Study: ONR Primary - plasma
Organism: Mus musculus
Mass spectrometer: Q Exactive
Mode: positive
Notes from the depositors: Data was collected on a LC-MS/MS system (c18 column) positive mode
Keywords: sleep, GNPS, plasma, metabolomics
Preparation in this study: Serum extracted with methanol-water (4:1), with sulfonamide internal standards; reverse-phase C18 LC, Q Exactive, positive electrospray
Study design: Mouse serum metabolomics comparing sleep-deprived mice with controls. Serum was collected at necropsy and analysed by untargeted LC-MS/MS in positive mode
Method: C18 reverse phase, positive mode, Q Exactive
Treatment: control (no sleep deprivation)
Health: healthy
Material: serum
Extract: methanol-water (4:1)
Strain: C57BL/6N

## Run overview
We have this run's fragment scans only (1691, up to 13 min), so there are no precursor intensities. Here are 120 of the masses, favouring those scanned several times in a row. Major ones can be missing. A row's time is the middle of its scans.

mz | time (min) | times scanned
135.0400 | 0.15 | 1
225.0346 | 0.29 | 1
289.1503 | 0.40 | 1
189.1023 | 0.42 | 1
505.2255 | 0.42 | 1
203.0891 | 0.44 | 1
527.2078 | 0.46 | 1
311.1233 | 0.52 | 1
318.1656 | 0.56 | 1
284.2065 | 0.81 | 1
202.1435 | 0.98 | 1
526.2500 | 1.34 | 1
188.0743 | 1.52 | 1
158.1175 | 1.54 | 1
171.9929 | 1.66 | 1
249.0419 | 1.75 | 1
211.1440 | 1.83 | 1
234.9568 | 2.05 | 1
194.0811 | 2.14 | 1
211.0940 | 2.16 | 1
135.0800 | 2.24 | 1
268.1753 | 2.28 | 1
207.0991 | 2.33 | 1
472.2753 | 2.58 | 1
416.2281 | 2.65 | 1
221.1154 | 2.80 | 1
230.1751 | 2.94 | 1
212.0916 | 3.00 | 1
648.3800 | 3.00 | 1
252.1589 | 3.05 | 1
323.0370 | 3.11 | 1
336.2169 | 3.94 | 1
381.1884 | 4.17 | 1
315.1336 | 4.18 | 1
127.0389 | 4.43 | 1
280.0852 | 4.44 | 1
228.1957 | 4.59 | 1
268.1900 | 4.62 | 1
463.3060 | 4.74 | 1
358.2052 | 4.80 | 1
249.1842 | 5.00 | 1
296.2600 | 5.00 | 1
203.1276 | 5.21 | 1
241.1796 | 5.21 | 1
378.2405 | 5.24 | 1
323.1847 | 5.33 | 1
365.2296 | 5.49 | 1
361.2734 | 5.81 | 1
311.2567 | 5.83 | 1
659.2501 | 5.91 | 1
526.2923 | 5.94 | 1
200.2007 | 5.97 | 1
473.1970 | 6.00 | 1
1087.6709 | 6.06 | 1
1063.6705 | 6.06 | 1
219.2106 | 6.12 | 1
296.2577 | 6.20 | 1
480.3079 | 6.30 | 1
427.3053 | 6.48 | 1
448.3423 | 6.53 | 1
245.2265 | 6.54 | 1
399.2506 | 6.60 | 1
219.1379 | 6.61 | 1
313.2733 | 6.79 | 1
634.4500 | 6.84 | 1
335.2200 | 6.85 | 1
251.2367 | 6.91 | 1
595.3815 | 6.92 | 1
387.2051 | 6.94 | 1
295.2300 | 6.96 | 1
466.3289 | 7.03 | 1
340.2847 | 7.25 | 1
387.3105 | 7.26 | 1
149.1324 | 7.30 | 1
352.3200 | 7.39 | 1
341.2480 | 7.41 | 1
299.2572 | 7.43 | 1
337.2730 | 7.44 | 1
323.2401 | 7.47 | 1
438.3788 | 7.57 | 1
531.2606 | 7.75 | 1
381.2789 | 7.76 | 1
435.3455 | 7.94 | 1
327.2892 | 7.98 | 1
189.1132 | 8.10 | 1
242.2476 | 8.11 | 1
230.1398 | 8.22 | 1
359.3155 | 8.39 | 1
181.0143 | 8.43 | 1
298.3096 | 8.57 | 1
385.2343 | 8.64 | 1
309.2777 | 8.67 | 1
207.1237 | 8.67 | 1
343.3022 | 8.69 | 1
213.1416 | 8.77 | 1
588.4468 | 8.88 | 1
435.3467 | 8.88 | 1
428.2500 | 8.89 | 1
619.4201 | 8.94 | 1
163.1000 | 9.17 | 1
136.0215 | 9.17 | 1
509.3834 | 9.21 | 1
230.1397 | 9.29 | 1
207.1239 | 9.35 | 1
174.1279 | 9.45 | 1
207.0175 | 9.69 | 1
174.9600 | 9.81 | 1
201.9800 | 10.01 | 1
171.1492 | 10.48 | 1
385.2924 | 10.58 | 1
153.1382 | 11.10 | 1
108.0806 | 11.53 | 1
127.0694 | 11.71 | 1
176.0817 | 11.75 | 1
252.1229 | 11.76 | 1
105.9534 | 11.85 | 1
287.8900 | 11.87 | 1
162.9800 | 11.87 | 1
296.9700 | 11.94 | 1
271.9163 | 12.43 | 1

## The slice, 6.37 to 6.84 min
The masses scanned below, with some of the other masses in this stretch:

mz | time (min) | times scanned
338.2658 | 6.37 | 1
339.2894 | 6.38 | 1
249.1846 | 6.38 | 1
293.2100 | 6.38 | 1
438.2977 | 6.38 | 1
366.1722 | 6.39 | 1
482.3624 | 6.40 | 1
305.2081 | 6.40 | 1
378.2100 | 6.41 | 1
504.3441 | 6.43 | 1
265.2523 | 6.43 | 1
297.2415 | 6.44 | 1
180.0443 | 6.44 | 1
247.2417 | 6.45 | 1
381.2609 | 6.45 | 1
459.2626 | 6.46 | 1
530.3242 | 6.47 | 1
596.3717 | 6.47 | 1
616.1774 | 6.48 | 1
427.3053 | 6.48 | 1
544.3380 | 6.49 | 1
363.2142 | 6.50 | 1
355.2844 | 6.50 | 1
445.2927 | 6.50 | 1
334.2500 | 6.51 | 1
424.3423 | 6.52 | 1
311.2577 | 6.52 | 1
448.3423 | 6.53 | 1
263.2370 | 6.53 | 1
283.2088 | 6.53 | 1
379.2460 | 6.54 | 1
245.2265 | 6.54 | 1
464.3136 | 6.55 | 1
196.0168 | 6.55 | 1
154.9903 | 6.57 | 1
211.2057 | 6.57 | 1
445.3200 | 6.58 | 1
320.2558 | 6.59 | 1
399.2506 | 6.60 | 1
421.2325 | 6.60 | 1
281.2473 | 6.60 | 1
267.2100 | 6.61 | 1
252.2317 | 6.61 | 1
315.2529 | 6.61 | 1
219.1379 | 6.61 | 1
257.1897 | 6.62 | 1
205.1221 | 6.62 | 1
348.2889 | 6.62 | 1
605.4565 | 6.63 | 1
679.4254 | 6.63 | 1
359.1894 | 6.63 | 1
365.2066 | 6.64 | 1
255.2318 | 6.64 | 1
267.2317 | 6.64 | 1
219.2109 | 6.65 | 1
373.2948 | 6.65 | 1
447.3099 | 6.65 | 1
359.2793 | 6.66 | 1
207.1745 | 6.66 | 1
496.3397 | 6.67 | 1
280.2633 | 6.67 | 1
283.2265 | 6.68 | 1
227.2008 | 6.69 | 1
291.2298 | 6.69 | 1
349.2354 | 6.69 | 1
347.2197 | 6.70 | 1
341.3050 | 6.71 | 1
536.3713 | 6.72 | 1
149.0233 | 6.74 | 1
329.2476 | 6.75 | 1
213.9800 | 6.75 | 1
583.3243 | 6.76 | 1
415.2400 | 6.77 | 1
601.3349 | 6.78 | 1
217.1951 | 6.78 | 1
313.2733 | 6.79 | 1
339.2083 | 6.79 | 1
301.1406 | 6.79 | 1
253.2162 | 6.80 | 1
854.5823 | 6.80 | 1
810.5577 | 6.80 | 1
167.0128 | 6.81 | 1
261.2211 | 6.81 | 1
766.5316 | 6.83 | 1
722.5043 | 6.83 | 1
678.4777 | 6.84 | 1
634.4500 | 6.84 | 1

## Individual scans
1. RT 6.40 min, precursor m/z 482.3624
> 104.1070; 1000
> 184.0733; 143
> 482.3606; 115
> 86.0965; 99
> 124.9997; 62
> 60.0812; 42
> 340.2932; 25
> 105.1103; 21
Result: [M+H]+ of LPC O-16:0, C24H52NO6P; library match, given at the level the spectrum supports.
Peak assignments: m/z 482.3606 C24H53NO6P+ (precursor) | m/z 184.0733 C5H15NO4P+ | m/z 124.9997 C2H6O4P+ | m/z 104.1070 C5H14NO+ | m/z 86.0965 C5H12N+ | m/z 60.0812 C3H10N+

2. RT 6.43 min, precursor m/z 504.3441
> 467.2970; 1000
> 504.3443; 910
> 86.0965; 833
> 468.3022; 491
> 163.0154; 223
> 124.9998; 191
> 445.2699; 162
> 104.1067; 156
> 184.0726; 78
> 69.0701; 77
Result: Elutes with scan 1, and the two masses fit one molecule, C24H52NO6P, as [M+H]+ there and [M+Na]+ here. That would make the ion C24H52NNaO6P+.

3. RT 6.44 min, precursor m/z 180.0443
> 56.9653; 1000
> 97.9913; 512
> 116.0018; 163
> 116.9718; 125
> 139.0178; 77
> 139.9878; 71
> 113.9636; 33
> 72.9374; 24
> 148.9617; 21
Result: Probably not a sample metabolite as such: calcium adduct ion, CaC6H10N3O+. (p = 0.94)

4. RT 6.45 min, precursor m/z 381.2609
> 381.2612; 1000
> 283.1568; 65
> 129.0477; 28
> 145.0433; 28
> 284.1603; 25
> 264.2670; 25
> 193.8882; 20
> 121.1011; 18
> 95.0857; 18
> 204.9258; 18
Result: Best ion formula, uncertain: C20H38NaO5+. This ion alone may not settle the call.

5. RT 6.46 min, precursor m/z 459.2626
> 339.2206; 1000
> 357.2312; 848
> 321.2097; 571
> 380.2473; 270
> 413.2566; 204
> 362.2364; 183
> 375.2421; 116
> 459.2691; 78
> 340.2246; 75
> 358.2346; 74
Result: Losses from the precursor: CH2O2 to 413.2566. Formula candidates: C21H39N4O5S+, score 0.15.

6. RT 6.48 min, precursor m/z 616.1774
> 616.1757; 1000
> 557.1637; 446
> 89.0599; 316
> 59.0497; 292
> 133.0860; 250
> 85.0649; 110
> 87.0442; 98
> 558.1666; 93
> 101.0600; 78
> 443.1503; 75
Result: By mass alone: 133.0860 C6H13O3+, 101.0600 C5H9O2+, 89.0599 C4H9O2+, 87.0442 C4H7O2+, 85.0649 C5H9O+, 59.0497 C3H7O+. Formula candidates: C28H30N3O13+, score 0.10.

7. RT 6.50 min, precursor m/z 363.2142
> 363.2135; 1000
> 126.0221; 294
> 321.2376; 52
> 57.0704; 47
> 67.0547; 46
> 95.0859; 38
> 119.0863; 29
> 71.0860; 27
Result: Best ion formula, uncertain: C19H32NaO5+. This ion alone may not settle the call.

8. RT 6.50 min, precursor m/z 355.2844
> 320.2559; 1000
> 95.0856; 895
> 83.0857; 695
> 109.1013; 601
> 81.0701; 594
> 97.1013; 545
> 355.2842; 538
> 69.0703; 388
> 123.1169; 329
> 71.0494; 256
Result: Ion formula C21H39O4+; adduct and structure open. (p = 1.00).
Peak assignments: m/z 355.2842 C21H39O4+ (precursor) | m/z 123.1169 C9H15+ | m/z 109.1013 C8H13+ | m/z 97.1013 C7H13+ | m/z 95.0856 C7H11+ | m/z 83.0857 C6H11+ | m/z 81.0701 C6H9+ | m/z 71.0494 C4H7O+ | m/z 69.0703 C5H9+

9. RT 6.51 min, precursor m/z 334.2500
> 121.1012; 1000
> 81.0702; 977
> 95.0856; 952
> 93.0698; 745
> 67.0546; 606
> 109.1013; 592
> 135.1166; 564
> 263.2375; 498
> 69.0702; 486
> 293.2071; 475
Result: By mass alone: 135.1166 C10H15+, 121.1012 C9H13+, 109.1013 C8H13+, 95.0856 C7H11+, 93.0698 C7H9+, 81.0702 C6H9+, 69.0702 C5H9+, 67.0546 C5H7+. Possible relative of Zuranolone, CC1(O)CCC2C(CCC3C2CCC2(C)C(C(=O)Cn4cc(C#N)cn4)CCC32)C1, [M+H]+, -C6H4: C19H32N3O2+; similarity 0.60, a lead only.

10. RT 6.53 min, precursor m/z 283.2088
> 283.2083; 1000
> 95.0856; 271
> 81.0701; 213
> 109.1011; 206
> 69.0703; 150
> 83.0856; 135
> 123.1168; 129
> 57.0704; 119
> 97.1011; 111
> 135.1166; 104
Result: Formula candidates: C17H31OS+, score 0.58. Assuming C17H31OS+: assigned ions: 135.1166 C10H15+, 123.1168 C9H15+, 109.1011 C8H13+, 97.1011 C7H13+, 95.0856 C7H11+, 83.0856 C6H11+, 81.0701 C6H9+, 69.0703 C5H9+, 57.0704 C4H9+.

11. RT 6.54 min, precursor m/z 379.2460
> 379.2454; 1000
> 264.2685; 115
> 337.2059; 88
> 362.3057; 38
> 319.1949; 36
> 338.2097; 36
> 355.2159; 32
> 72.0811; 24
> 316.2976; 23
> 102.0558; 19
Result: Best ion formula, uncertain: C20H36NaO5+. This ion alone may not settle the call.

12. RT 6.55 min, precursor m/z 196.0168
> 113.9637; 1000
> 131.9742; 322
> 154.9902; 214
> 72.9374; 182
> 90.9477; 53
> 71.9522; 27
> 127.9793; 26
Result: Likely inorganic or metal-containing ion. (p = 0.80)

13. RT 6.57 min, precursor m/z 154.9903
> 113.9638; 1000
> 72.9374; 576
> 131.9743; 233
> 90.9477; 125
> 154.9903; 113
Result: Likely inorganic or metal-containing ion. (p = 0.80)

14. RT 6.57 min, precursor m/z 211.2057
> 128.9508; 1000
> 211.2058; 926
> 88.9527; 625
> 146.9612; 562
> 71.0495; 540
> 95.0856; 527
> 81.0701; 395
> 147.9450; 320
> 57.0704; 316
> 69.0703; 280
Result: Ion formula C14H27O+; adduct and structure open. A better scan would help confirm this.

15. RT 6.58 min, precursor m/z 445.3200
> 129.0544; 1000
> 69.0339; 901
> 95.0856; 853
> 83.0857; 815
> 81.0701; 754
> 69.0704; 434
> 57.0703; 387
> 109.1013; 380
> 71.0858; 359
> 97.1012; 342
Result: By mass alone: 129.0544 C6H9O3+, 109.1013 C8H13+, 97.1012 C7H13+, 95.0856 C7H11+, 83.0857 C6H11+, 81.0701 C6H9+, 71.0858 C5H11+, 69.0704 C5H9+, 69.0339 C4H5O+, 57.0703 C4H9+.

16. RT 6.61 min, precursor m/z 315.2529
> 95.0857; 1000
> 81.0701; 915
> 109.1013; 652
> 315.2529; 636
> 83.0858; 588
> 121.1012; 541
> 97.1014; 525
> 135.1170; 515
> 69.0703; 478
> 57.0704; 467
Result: [M+H]+ of C18H34O4; a weak lead is Octadecanedioic acid, O=C(O)CCCCCCCCCCCCCCCCC(=O)O or something close to it. (p = 0.59).
Peak assignments: m/z 315.2529 C18H35O4+ (precursor) | m/z 135.1170 C10H15+ | m/z 121.1012 C9H13+ | m/z 109.1013 C8H13+ | m/z 97.1014 C7H13+ | m/z 95.0857 C7H11+ | m/z 83.0858 C6H11+ | m/z 81.0701 C6H9+ | m/z 69.0703 C5H9+ | m/z 57.0704 C4H9+

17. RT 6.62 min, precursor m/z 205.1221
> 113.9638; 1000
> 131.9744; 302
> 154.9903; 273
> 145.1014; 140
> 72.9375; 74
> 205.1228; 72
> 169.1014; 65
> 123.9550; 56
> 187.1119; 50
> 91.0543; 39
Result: Ion formula C13H17O2+; adduct and structure open. Much of the strong signal is not assigned to this ion.

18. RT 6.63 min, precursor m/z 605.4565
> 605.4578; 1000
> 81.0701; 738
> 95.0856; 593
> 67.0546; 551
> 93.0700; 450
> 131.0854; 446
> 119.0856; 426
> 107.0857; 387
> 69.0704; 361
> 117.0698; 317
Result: Best ion formula, uncertain: C40H61O4+.
Peak assignments: m/z 605.4578 C40H61O4+ (precursor) | m/z 131.0854 C10H11+ | m/z 119.0856 C9H11+ | m/z 117.0698 C9H9+ | m/z 107.0857 C8H11+ | m/z 95.0856 C7H11+ | m/z 93.0700 C7H9+ | m/z 81.0701 C6H9+ | m/z 69.0704 C5H9+ | m/z 67.0546 C5H7+

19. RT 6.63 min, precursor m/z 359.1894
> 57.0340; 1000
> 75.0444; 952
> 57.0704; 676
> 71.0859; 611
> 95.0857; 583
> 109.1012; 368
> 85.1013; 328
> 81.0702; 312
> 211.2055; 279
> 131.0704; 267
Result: By mass alone: 131.0704 C6H11O3+, 109.1012 C8H13+, 95.0857 C7H11+, 85.1013 C6H13+, 81.0702 C6H9+, 75.0444 C3H7O2+, 71.0859 C5H11+, 57.0704 C4H9+, 57.0340 C3H5O+. Formula candidates: C18H31O5S+, score 0.14.

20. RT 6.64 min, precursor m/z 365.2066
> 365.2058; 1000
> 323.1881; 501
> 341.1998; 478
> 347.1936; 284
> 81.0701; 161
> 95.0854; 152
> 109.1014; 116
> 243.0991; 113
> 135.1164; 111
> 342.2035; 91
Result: By mass alone: 135.1164 C10H15+, 109.1014 C8H13+, 95.0854 C7H11+, 81.0701 C6H9+.

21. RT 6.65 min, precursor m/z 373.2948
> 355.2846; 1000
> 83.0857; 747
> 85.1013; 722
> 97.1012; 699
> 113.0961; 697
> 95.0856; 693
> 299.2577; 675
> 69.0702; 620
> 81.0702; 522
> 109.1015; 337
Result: Probably MG 18:1;O, C21H40O5, as [M+H]+. (p = 0.88).
Peak assignments: m/z 355.2846 C21H39O4+ (loss of H2O) | m/z 299.2577 C18H35O3+ (loss of C3H6O2) | m/z 113.0961 C7H13O+ | m/z 109.1015 C8H13+ | m/z 97.1012 C7H13+ | m/z 95.0856 C7H11+ | m/z 85.1013 C6H13+ | m/z 83.0857 C6H11+ | m/z 81.0702 C6H9+ | m/z 69.0702 C5H9+

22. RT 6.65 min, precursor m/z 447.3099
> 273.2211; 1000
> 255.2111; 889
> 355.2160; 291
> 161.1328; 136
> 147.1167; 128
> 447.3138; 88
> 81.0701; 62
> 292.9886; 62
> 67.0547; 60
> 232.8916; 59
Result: [M+H]+ of C27H42O5; a weak lead is CC1COC2(OC3CC4C5CCC6CC(O)CCC6(C)C5CCC4(C)C3C2C)C(O)C1=O or something close to it. (p = 0.50).
Chance of each structure for C27H42O5 [M+H]+: 0.26 CC1COC2(OC3CC4C5CCC6CC(O)CCC6(C)C5CCC4(C)C3C2C)C(O)C1=O | 0.05 CC1C2C(CC3C4CCC5CC(O)CCC5(C)C4CCC32C)OC12CCC(C(=O)O)CO2 (in silico) | 0.69 other
Peak assignments: m/z 447.3138 C27H43O5+ (precursor) | m/z 273.2211 C19H29O+ | m/z 255.2111 C19H27+ | m/z 161.1328 C12H17+ | m/z 147.1167 C11H15+ | m/z 81.0701 C6H9+ | m/z 67.0547 C5H7+

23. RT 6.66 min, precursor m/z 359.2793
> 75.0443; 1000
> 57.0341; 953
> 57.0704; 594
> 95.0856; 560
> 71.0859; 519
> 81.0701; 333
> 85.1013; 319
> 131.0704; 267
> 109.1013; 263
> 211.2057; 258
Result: Ion formula C20H39O5+; adduct and structure open. (p = 0.98).
Chance of each structure: 0.27 [3-(2,3-dihydroxypropoxy)-2-hydroxypropyl] tetradecanoate, CCCCCCCCCCCCCC(=O)OCC(O)COCC(O)CO as [M+H-H2O]+ | 0.06 CCCCCCCCCCCCCC(=O)OC(CO)COCC(O)CO as [M+H-H2O]+ | 0.04 2,3-dihydroxypropyl 2-tetradecyloxirane-2-carboxylate, CCCCCCCCCCCCCCC1(C(=O)OCC(O)CO)CO1 as [M+H]+ | 0.63 other
Peak assignments: m/z 211.2057 C14H27O+ | m/z 131.0704 C6H11O3+ | m/z 109.1013 C8H13+ | m/z 95.0856 C7H11+ | m/z 85.1013 C6H13+ | m/z 81.0701 C6H9+ | m/z 75.0443 C3H7O2+ | m/z 71.0859 C5H11+ | m/z 57.0704 C4H9+ | m/z 57.0341 C3H5O+

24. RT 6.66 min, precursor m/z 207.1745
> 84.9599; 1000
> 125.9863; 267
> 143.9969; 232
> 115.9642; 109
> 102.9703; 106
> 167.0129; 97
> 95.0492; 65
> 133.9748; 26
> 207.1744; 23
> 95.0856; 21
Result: Best ion formula, uncertain: C14H23O+. A better scan would help confirm this. Much of the strong signal is not assigned to this ion.

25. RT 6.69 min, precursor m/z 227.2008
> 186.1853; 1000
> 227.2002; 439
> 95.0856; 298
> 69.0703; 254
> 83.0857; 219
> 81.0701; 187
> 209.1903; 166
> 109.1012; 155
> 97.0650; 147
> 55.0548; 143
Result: Likely formula C14H26O2 ([M+H]+, ion C14H27O2+). (p = 0.94).
Peak assignments: m/z 227.2002 C14H27O2+ (precursor) | m/z 209.1903 C14H25O+ (loss of H2O) | m/z 109.1012 C8H13+ | m/z 97.0650 C6H9O+ | m/z 95.0856 C7H11+ | m/z 83.0857 C6H11+ | m/z 81.0701 C6H9+ | m/z 69.0703 C5H9+ | m/z 55.0548 C4H7+

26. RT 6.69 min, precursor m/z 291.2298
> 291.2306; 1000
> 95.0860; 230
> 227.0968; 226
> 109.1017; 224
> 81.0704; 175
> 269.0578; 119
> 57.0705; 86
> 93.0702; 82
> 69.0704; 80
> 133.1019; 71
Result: Best ion formula, uncertain: C17H32NaO2+. (p = 0.54).
Peak assignments: m/z 291.2306 C17H32NaO2+ (precursor) | m/z 133.1019 C10H13+ | m/z 109.1017 C8H13+ | m/z 95.0860 C7H11+ | m/z 93.0702 C7H9+ | m/z 81.0704 C6H9+ | m/z 69.0704 C5H9+ | m/z 57.0705 C4H9+

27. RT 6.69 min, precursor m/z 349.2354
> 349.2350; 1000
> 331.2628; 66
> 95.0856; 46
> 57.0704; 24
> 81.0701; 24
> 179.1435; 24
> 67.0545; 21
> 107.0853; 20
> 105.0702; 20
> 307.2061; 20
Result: Best ion formula, uncertain: C19H34NaO4+. A better scan would help confirm this. (p = 0.73).
Peak assignments: m/z 349.2350 C19H34NaO4+ (precursor) | m/z 179.1435 C12H19O+ | m/z 107.0853 C8H11+ | m/z 105.0702 C8H9+ | m/z 95.0856 C7H11+ | m/z 81.0701 C6H9+ | m/z 67.0545 C5H7+ | m/z 57.0704 C4H9+

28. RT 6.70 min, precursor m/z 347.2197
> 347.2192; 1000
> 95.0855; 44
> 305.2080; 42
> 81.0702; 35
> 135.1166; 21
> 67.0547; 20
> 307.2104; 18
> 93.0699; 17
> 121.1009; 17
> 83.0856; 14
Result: Best ion formula, uncertain: C19H32NaO4+. This ion alone may not settle the call. (p = 0.79).
Peak assignments: m/z 347.2192 C19H32NaO4+ (precursor) | m/z 305.2080 C17H30NaO3+ (loss of C2H2O) | m/z 135.1166 C10H15+ | m/z 121.1009 C9H13+ | m/z 95.0855 C7H11+ | m/z 93.0699 C7H9+ | m/z 83.0856 C6H11+ | m/z 81.0702 C6H9+ | m/z 67.0547 C5H7+

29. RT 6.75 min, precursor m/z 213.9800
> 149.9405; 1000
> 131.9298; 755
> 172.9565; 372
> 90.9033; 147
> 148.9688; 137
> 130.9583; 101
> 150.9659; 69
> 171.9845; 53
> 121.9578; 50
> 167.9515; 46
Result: Likely inorganic or metal-containing ion. (p = 0.80)

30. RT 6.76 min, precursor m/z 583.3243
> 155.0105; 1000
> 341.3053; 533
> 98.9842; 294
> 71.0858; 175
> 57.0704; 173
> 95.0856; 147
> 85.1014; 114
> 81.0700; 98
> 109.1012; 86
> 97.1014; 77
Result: Probably LPI 18:0, C27H53O12P, as [M+H-H2O]+. (p = 0.81).
Peak assignments: m/z 341.3053 C21H41O3+ | m/z 155.0105 C3H8O5P+ | m/z 109.1012 C8H13+ | m/z 98.9842 H4O4P+ | m/z 97.1014 C7H13+ | m/z 95.0856 C7H11+ | m/z 85.1014 C6H13+ | m/z 81.0700 C6H9+ | m/z 71.0858 C5H11+ | m/z 57.0704 C4H9+

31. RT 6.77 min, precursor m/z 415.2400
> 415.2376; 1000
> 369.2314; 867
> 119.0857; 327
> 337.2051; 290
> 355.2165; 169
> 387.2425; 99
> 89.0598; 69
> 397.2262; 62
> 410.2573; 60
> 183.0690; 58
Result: By mass alone: 119.0857 C9H11+, 89.0598 C4H9O2+.

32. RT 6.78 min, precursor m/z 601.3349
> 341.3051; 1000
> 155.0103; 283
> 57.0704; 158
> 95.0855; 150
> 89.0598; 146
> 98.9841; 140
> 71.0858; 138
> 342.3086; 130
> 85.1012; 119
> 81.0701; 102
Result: Elutes with scan 30, and the two masses fit one molecule, C27H53O12P, as [M+H-H2O]+ there and [M+H]+ here. Probably LPI 18:0, C27H53O12P, as [M+H]+. (p = 0.72).
Peak assignments: m/z 341.3051 C21H41O3+ | m/z 155.0103 C3H8O5P+ | m/z 98.9841 H4O4P+ | m/z 95.0855 C7H11+ | m/z 89.0598 C4H9O2+ | m/z 85.1012 C6H13+ | m/z 81.0701 C6H9+ | m/z 71.0858 C5H11+ | m/z 57.0704 C4H9+

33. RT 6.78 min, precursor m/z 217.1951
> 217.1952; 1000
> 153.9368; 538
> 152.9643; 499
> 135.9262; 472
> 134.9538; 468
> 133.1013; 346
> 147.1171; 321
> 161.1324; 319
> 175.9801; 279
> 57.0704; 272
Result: Best ion formula, uncertain: C16H25+. A better scan would help confirm this.

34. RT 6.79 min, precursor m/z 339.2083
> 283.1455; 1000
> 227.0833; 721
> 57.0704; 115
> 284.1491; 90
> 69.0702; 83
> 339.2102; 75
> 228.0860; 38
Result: Losses from the precursor: C4H8 to 283.1455. By mass alone: 69.0702 C5H9+, 57.0704 C4H9+. Formula candidates: C19H32O3P+, score 0.22; C20H32ClO2+, score 0.14.

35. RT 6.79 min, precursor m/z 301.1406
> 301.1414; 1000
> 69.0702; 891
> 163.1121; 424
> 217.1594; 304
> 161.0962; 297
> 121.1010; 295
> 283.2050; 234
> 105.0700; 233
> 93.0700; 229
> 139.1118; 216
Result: Best ion formula, uncertain: C16H22NaO4+. A better scan would help confirm this. (p = 0.75).
Peak assignments: m/z 301.1414 C16H22NaO4+ (precursor) | m/z 217.1594 C15H21O+ (loss of CHNaO3) | m/z 163.1121 C11H15O+ | m/z 161.0962 C11H13O+ | m/z 139.1118 C9H15O+ | m/z 121.1010 C9H13+ | m/z 105.0700 C8H9+ | m/z 93.0700 C7H9+ | m/z 69.0702 C5H9+

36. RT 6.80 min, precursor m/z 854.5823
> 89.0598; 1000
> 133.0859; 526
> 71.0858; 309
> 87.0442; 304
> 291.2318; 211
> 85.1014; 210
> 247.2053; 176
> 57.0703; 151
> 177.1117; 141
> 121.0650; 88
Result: [M+NH4]+ of C43H80O15; a weak lead is CCCCCCCCCc1ccc(OCCOCCOCCOCCOCCOCCOCCOCCOCCOCCOCCOCCOCCOCCO)cc1 or something close to it. (p = 0.52). Likely class: Phenol ethers.
Chance of each structure for C43H80O15 [M+NH4]+: 0.33 CCCCCCCCCc1ccc(OCCOCCOCCOCCOCCOCCOCCOCCOCCOCCOCCOCCOCCOCCO)cc1 | 0.06 CCC(C)CCC(CC)c1ccc(OCCOCCOCCOCCOCCOCCOCCOCCOCCOCCOCCOCCOCCOCCO)cc1 | 0.04 CCCCCCC(C)(C)c1ccc(OCCOCCOCCOCCOCCOCCOCCOCCOCCOCCOCCOCCOCCOCCO)cc1 | 0.57 other
Peak assignments: m/z 291.2318 C19H31O2+ | m/z 247.2053 C17H27O+ | m/z 177.1117 C8H17O4+ | m/z 133.0859 C6H13O3+ | m/z 121.0650 C8H9O+ | m/z 89.0598 C4H9O2+ | m/z 87.0442 C4H7O2+ | m/z 85.1014 C6H13+ | m/z 71.0858 C5H11+ | m/z 57.0703 C4H9+

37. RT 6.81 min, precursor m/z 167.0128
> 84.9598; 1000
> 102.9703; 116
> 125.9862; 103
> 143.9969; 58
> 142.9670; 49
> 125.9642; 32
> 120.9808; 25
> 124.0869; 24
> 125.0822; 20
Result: Likely inorganic or metal-containing ion. (p = 0.80)

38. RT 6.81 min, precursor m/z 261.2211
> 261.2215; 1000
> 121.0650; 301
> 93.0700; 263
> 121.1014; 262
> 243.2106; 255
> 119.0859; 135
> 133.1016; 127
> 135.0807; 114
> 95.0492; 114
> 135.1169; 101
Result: Ion formula C18H29O+; adduct and structure open. (p = 1.00).
Peak assignments: m/z 261.2215 C18H29O+ (precursor) | m/z 243.2106 C18H27+ (loss of H2O) | m/z 135.1169 C10H15+ | m/z 135.0807 C9H11O+ | m/z 133.1016 C10H13+ | m/z 121.1014 C9H13+ | m/z 121.0650 C8H9O+ | m/z 119.0859 C9H11+ | m/z 95.0492 C6H7O+ | m/z 93.0700 C7H9+

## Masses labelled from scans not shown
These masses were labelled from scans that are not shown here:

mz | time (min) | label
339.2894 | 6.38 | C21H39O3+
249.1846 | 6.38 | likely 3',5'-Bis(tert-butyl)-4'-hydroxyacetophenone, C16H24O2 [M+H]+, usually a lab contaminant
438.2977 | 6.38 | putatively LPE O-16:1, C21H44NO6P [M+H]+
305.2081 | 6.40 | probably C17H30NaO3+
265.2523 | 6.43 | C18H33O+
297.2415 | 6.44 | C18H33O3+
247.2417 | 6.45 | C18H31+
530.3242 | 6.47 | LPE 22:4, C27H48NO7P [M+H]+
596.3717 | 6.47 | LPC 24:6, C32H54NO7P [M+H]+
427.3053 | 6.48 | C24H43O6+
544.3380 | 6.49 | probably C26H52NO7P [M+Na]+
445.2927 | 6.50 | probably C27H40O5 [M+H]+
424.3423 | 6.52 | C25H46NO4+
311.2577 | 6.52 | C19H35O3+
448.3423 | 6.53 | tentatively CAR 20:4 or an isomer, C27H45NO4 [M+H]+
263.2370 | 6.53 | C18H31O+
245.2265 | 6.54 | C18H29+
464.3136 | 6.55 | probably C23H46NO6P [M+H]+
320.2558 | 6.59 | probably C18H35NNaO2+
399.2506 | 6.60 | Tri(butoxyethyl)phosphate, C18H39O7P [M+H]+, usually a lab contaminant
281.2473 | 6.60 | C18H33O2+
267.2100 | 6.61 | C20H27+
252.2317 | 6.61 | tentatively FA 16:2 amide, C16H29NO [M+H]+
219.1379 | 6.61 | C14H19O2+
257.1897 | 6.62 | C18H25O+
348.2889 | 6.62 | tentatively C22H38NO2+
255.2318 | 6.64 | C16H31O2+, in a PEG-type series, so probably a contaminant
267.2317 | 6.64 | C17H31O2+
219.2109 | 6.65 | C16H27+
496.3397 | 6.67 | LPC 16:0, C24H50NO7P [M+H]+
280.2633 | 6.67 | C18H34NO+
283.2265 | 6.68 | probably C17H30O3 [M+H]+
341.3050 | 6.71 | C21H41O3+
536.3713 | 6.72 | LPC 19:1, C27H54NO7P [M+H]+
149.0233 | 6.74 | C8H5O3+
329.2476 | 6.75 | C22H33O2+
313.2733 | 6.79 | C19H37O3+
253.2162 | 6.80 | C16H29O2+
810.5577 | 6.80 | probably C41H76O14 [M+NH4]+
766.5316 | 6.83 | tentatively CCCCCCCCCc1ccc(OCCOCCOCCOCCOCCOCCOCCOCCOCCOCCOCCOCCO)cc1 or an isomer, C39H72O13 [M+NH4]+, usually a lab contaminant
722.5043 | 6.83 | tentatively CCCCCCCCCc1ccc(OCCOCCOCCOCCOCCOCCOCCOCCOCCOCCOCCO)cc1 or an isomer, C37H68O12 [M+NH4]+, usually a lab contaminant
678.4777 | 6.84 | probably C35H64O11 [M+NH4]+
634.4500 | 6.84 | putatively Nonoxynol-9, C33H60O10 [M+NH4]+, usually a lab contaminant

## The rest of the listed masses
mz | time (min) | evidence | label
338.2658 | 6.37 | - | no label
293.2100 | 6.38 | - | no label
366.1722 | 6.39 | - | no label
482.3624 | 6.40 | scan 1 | putatively LPC O-16:0, C24H52NO6P [M+H]+
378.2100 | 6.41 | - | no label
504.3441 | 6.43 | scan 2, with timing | probably [M+Na]+ of the molecule that gives 482.3624 (putatively LPC O-16:0)
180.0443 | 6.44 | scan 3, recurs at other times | probably a calcium adduct ion (perhaps background, or a peak's tail)
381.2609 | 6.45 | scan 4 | tentatively C20H38NaO5+
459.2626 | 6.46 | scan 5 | no label
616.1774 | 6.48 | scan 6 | no label
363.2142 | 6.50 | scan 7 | tentatively C19H32NaO5+
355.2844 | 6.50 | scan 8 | C21H39O4+
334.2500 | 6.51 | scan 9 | no label
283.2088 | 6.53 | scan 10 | no label
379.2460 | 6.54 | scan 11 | tentatively C20H36NaO5+
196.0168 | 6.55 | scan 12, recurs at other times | probably an inorganic or metal-containing ion (perhaps background, or a peak's tail)
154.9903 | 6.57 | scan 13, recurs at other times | probably an inorganic or metal-containing ion (perhaps background, or a peak's tail)
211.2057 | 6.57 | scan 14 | probably C14H27O+, in a PEG-type series, so probably a contaminant
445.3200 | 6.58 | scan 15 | no label
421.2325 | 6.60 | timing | probably [M+Na]+ of the molecule that gives 399.2506 (Tri(butoxyethyl)phosphate), usually a lab contaminant
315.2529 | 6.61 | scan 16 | tentatively Octadecanedioic acid or an isomer, C18H34O4 [M+H]+, though it lies in a PEG-type series
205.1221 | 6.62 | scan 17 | probably C13H17O2+ (the spectrum may be mixed)
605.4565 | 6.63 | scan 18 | tentatively C40H61O4+
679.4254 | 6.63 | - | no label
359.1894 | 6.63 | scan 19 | no label
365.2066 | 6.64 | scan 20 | no label
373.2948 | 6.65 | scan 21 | likely MG 18:1;O, C21H40O5 [M+H]+
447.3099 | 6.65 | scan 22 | tentatively CC1COC2(OC3CC4C5CCC6CC(O)CCC6(C)C5CCC4(C)C3C2C)C(O)C1=O or an isomer, C27H42O5 [M+H]+
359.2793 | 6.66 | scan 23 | C20H39O5+, in a PEG-type series, so probably a contaminant
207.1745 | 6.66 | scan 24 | tentatively C14H23O+ (the spectrum may be mixed)
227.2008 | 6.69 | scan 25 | probably C14H26O2 [M+H]+, in a PEG-type series, so probably a contaminant
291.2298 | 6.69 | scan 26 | tentatively C17H32NaO2+
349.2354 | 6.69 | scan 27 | tentatively C19H34NaO4+
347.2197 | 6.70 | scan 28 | tentatively C19H32NaO4+
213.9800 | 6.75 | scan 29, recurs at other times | probably an inorganic or metal-containing ion (perhaps background, or a peak's tail)
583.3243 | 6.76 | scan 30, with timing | probably [M+H-H2O]+ of the molecule that gives 601.3349 (likely LPI 18:0)
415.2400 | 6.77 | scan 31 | no label
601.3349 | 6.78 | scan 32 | likely LPI 18:0, C27H53O12P [M+H]+
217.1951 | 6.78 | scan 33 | tentatively C16H25+
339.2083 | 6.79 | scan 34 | no label
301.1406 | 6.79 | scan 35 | tentatively C16H22NaO4+
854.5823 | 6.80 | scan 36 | tentatively CCCCCCCCCc1ccc(OCCOCCOCCOCCOCCOCCOCCOCCOCCOCCOCCOCCOCCOCCO)cc1 or an isomer, C43H80O15 [M+NH4]+, usually a lab contaminant
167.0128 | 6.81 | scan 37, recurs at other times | probably an inorganic or metal-containing ion (perhaps background, or a peak's tail)
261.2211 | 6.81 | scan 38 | C18H29O+

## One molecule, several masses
- At 6.40 min, 2 masses probably come from one molecule, putatively LPC O-16:0 (C24H52NO6P): 482.3624 [M+H]+ and 504.3441 [M+Na]+.
- At 6.60 min, 2 masses probably come from one molecule, Tri(butoxyethyl)phosphate (C18H39O7P), usually a lab contaminant: 399.2506 [M+H]+ and 421.2325 [M+Na]+.
- At 6.78 min, 2 masses probably come from one molecule, likely LPI 18:0 (C27H53O12P): 601.3349 [M+H]+ and 583.3243 [M+H-H2O]+.